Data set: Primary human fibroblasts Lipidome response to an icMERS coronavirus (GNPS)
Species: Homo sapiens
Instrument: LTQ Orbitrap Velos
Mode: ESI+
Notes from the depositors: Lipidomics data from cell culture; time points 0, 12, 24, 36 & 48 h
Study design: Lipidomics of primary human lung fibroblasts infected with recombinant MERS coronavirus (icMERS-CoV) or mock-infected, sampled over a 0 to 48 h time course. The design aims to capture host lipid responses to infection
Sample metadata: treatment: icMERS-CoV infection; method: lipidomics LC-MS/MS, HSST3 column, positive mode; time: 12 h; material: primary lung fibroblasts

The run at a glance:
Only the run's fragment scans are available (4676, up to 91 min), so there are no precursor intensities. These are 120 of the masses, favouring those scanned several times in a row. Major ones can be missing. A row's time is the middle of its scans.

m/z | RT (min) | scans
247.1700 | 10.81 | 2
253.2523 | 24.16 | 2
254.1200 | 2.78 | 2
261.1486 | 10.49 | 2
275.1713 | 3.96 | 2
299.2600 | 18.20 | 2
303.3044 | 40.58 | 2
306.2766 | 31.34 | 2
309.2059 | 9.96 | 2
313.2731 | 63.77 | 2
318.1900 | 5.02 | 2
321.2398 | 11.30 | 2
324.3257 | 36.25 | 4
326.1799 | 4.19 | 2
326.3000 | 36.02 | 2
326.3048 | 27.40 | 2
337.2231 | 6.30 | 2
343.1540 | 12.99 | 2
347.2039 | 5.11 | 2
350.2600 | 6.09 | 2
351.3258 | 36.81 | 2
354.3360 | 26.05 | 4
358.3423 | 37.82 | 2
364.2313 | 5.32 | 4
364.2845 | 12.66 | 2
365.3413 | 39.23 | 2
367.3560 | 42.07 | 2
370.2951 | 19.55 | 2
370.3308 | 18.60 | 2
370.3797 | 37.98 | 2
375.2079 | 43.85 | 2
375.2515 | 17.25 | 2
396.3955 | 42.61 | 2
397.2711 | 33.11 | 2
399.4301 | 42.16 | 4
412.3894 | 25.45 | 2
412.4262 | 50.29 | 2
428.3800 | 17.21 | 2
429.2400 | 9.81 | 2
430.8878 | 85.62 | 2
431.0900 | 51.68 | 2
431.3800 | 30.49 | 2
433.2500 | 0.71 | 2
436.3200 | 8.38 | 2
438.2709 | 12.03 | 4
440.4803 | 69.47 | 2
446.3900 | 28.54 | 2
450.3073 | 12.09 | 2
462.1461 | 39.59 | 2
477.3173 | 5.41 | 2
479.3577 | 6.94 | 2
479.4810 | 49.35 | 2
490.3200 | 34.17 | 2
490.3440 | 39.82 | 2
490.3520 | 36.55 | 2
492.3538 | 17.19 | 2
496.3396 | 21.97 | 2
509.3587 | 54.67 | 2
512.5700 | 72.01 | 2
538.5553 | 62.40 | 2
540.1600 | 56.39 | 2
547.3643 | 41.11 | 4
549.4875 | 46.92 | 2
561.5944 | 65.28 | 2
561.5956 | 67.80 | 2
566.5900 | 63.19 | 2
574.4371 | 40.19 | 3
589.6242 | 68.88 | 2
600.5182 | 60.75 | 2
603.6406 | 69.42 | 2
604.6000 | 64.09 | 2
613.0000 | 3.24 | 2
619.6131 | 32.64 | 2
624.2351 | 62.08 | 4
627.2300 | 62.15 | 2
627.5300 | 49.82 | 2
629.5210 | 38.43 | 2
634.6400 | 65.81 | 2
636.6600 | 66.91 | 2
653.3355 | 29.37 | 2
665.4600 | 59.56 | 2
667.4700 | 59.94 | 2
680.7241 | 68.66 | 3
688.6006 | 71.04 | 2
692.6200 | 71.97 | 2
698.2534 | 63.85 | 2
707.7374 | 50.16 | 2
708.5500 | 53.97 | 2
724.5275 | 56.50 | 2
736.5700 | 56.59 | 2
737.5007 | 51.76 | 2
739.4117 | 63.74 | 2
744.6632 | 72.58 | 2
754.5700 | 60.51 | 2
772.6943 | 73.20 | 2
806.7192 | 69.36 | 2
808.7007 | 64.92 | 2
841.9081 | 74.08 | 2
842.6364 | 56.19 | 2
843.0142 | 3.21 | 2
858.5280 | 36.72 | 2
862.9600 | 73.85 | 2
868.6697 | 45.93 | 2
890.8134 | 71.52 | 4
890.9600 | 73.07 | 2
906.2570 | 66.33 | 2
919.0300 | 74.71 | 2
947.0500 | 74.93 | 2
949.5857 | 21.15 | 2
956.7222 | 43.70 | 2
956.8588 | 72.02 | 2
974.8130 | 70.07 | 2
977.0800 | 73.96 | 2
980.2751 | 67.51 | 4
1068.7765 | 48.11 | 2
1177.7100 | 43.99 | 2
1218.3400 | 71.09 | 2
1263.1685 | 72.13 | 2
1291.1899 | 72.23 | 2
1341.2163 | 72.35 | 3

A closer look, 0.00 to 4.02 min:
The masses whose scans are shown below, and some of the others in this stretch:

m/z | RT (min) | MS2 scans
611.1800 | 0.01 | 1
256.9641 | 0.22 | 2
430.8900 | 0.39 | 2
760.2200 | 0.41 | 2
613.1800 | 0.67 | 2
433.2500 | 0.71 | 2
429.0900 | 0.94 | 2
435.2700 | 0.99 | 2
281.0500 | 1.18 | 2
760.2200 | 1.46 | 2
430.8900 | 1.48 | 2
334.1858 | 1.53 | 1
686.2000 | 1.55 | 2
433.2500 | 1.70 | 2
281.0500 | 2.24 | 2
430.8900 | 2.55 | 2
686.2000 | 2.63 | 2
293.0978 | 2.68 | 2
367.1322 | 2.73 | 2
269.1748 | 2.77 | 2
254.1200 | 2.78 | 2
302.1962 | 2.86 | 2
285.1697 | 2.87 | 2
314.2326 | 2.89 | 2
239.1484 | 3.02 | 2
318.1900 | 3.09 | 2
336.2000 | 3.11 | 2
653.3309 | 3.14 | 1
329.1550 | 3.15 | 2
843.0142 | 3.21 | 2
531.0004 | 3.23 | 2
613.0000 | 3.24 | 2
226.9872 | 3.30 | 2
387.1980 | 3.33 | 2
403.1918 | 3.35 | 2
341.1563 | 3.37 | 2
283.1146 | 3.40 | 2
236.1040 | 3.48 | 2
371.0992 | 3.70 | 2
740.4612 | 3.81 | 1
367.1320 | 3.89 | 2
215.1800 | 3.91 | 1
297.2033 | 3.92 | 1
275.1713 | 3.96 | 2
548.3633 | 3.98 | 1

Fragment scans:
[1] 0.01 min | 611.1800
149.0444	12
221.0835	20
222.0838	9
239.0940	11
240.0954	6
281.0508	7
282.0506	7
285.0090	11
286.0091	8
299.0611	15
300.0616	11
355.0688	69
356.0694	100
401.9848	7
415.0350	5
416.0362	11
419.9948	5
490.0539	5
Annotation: Reads as siloxane background ion.

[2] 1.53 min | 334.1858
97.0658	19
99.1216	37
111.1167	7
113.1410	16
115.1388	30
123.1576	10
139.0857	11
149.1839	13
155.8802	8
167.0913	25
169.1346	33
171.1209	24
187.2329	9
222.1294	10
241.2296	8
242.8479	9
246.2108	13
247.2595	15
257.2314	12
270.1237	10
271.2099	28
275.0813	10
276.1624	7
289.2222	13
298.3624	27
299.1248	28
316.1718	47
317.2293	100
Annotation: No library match. No formula scored well. Fragments with one fitting formula: 111.1167 C8H15+, 97.0658 C6H9O+.

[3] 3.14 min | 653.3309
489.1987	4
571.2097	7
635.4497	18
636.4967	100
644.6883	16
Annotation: Ion formula probably C28H54NaO15+. This ion alone may not settle the call.

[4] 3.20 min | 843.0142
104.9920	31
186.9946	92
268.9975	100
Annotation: Probably not a sample metabolite as such: salt cluster ion, C20H30O20Na11+.

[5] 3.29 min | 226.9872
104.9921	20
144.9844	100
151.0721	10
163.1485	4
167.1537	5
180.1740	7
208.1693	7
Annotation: Probably not a sample metabolite as such: salt cluster ion, C4H7O5Na4+.

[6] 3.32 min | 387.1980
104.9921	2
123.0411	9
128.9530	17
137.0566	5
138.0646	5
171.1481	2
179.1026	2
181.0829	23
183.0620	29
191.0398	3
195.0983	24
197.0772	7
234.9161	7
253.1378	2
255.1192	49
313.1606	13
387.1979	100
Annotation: Likely formula C17H32O8 ([M+Na]+, ion C17H32NaO8+).
Peak assignments: 123.0411 C5H8NaO2+; 137.0566 C6H10NaO2+; 179.1026 C9H16NaO2+; 181.0829 C8H14NaO3+; 183.0620 C7H12NaO4+; 195.0983 C9H16NaO3+; 197.0772 C8H14NaO4+; 255.1192 C11H20NaO5+; 313.1606 C14H26NaO6+ (C3H6O2 lost); 387.1979 C17H32NaO8+ precursor

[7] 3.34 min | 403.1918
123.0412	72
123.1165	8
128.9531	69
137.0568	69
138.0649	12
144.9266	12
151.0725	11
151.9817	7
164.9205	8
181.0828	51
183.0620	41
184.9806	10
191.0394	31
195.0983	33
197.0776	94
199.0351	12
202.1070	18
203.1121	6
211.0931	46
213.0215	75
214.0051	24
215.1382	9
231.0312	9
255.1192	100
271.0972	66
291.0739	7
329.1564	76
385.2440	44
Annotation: Likely formula C17H32O9 ([M+Na]+, ion C17H32NaO9+). This scan alone may not settle the call.
Peak assignments: 123.0412 C5H8NaO2+; 123.1165 C9H15+; 137.0568 C6H10NaO2+; 151.0725 C7H12NaO2+; 181.0828 C8H14NaO3+; 183.0620 C7H12NaO4+; 195.0983 C9H16NaO3+; 197.0776 C8H14NaO4+; 211.0931 C9H16NaO4+; 255.1192 C11H20NaO5+

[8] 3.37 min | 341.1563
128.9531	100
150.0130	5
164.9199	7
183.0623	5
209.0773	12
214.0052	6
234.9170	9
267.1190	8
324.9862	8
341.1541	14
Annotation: Ion formula probably C15H26NaO7+. The call may need more than this one scan. Much of the strong signal is not assigned to this ion.

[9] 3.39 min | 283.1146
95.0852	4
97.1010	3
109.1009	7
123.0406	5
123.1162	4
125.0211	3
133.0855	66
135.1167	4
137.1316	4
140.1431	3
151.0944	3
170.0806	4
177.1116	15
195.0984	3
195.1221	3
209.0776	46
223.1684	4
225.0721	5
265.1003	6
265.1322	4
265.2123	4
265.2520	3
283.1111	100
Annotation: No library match. Formula candidates: C12H20NaO6+, score 0.27. Fragments with one fitting formula: 123.1162 C9H15+, 109.1009 C8H13+, 95.0852 C7H11+.

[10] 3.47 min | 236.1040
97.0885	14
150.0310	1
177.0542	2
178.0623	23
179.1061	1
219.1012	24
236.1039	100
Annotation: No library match. Formula candidates: C11H14N3O3+, score 0.19.

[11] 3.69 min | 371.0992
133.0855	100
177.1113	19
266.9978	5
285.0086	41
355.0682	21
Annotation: Reads as siloxane background ion.

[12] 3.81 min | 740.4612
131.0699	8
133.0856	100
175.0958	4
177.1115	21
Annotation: Likely HO-PEG16-OH, OCCOCCOCCOCCOCCOCCOCCOCCOCCOCCOCCOCCOCCOCCOCCOCCO or a close isomer (C32H66O17, [M+NH4]+). Class: Organooxygen compounds.
Candidates for C32H66O17 [M+NH4]+, with the chance of each: HO-PEG16-OH, OCCOCCOCCOCCOCCOCCOCCOCCOCCOCCOCCOCCOCCOCCOCCOCCO (49%); CCOC(O)COCCOCCOCCOCCOCCOCCOCCOCCOCCOCCOCCOCCOCCOCCO (3%); other (48%)
Peak assignments: 131.0699 C6H11O3+; 133.0856 C6H13O3+; 175.0958 C8H15O4+; 177.1115 C8H17O4+

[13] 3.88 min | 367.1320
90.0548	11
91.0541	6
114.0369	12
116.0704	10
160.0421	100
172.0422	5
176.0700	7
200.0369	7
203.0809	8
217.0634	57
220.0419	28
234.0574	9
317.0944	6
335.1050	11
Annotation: [M+H]+ of C17H22N2O5S; a weak lead is COC(=O)C(NC(=O)Cc1ccccc1)C1NC(C(=O)O)C(C)(C)S1 or something close to it.
Candidates for C17H22N2O5S [M+H]+, with the chance of each: COC(=O)C(NC(=O)Cc1ccccc1)C1NC(C(=O)O)C(C)(C)S1 (42%); other (58%)
Peak assignments: 90.0548 C3H8NO2+; 91.0541 C7H7+; 114.0369 C5H8NS+; 116.0704 C5H10NO2+; 160.0421 C6H10NO2S+; 172.0422 C7H10NO2S+; 176.0700 C10H10NO2+; 200.0369 C8H10NO3S+; 203.0809 C11H11N2O2+; 220.0419 C11H10NO2S+; 234.0574 C12H12NO2S+; 317.0944 C16H17N2O3S+; 335.1050 C16H19N2O4S+ (CH4O lost)

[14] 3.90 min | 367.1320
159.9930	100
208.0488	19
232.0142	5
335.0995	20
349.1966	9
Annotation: [M+H]+ of C17H22N2O5S; best candidate, uncertain: COC(=O)C(NC(=O)Cc1ccccc1)C1NC(C(=O)O)C(C)(C)S1. This scan alone may not settle the call.
Candidates for C17H22N2O5S [M+H]+, with the chance of each: COC(=O)C(NC(=O)Cc1ccccc1)C1NC(C(=O)O)C(C)(C)S1 (67%); other (33%)
Peak assignments: 159.9930 C4H4N2O3S+•; 208.0488 C9H8N2O4+•

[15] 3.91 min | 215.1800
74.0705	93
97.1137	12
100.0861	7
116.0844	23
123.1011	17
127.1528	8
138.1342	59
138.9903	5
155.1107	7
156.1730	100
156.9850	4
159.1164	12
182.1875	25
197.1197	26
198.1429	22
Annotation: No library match. No formula scored well. Losses from the precursor: C4H8 to 159.1164. Fragments with one fitting formula: 159.1164 C12H15+.

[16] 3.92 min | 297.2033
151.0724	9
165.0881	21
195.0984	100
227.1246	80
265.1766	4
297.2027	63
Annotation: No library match. Formula candidates: C15H30NaO4+, score 0.12.

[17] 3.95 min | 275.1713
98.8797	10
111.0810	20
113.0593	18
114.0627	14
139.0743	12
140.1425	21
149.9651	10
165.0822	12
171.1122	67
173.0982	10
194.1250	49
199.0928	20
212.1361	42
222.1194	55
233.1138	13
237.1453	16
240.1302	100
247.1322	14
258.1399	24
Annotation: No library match. No formula scored well. Fragments with one fitting formula: 140.1425 C9H18N+.

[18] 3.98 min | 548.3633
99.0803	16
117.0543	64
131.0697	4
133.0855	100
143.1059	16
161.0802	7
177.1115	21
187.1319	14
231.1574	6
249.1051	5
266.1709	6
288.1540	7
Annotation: Likely formula C24H50O12 ([M+NH4]+, ion C24H54NO12+). Class: Organooxygen compounds.
Peak assignments: 99.0803 C6H11O+; 117.0543 C5H9O3+; 131.0697 C6H11O3+; 133.0855 C6H13O3+; 143.1059 C8H15O2+; 161.0802 C7H13O4+; 177.1115 C8H17O4+; 187.1319 C10H19O3+; 231.1574 C12H23O4+

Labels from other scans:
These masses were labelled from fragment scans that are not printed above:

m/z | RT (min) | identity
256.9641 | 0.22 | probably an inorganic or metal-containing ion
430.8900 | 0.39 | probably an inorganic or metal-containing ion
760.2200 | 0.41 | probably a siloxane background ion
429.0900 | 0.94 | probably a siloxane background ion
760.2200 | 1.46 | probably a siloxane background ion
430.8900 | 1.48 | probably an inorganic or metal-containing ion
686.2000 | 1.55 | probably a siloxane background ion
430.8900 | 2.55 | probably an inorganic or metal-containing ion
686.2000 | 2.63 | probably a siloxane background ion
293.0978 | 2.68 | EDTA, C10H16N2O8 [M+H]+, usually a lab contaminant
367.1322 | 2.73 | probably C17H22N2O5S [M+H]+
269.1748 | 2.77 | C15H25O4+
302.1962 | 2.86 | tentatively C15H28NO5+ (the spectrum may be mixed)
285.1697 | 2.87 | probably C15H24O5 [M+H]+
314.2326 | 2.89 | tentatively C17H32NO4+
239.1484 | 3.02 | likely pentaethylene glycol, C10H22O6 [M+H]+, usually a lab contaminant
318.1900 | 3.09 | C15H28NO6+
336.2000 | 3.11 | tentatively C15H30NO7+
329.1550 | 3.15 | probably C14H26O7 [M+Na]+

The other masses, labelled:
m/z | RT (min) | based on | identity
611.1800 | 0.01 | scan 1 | probably a siloxane background ion
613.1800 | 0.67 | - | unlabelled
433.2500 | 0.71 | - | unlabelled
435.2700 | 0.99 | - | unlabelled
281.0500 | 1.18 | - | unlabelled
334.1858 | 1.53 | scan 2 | unlabelled
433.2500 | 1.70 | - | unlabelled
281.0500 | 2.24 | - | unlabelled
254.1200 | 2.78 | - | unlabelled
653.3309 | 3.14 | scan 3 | tentatively C28H54NaO15+
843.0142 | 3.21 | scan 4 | probably a salt cluster ion
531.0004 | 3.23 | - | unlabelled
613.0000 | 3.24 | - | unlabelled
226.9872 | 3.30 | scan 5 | probably a salt cluster ion
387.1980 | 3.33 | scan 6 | probably C17H32O8 [M+Na]+
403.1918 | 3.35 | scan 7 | probably C17H32O9 [M+Na]+
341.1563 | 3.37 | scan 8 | tentatively C15H26NaO7+ (the spectrum may be mixed)
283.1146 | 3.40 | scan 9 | unlabelled
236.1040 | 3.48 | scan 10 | unlabelled
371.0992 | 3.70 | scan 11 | probably a siloxane background ion
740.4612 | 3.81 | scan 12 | likely HO-PEG16-OH or an isomer, C32H66O17 [M+NH4]+, usually a lab contaminant
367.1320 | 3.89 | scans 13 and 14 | tentatively COC(=O)C(NC(=O)Cc1ccccc1)C1NC(C(=O)O)C(C)(C)S1 or an isomer, C17H22N2O5S [M+H]+
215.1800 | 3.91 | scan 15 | unlabelled
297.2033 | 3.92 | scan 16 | unlabelled
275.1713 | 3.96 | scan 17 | unlabelled
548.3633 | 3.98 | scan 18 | probably C24H50O12 [M+NH4]+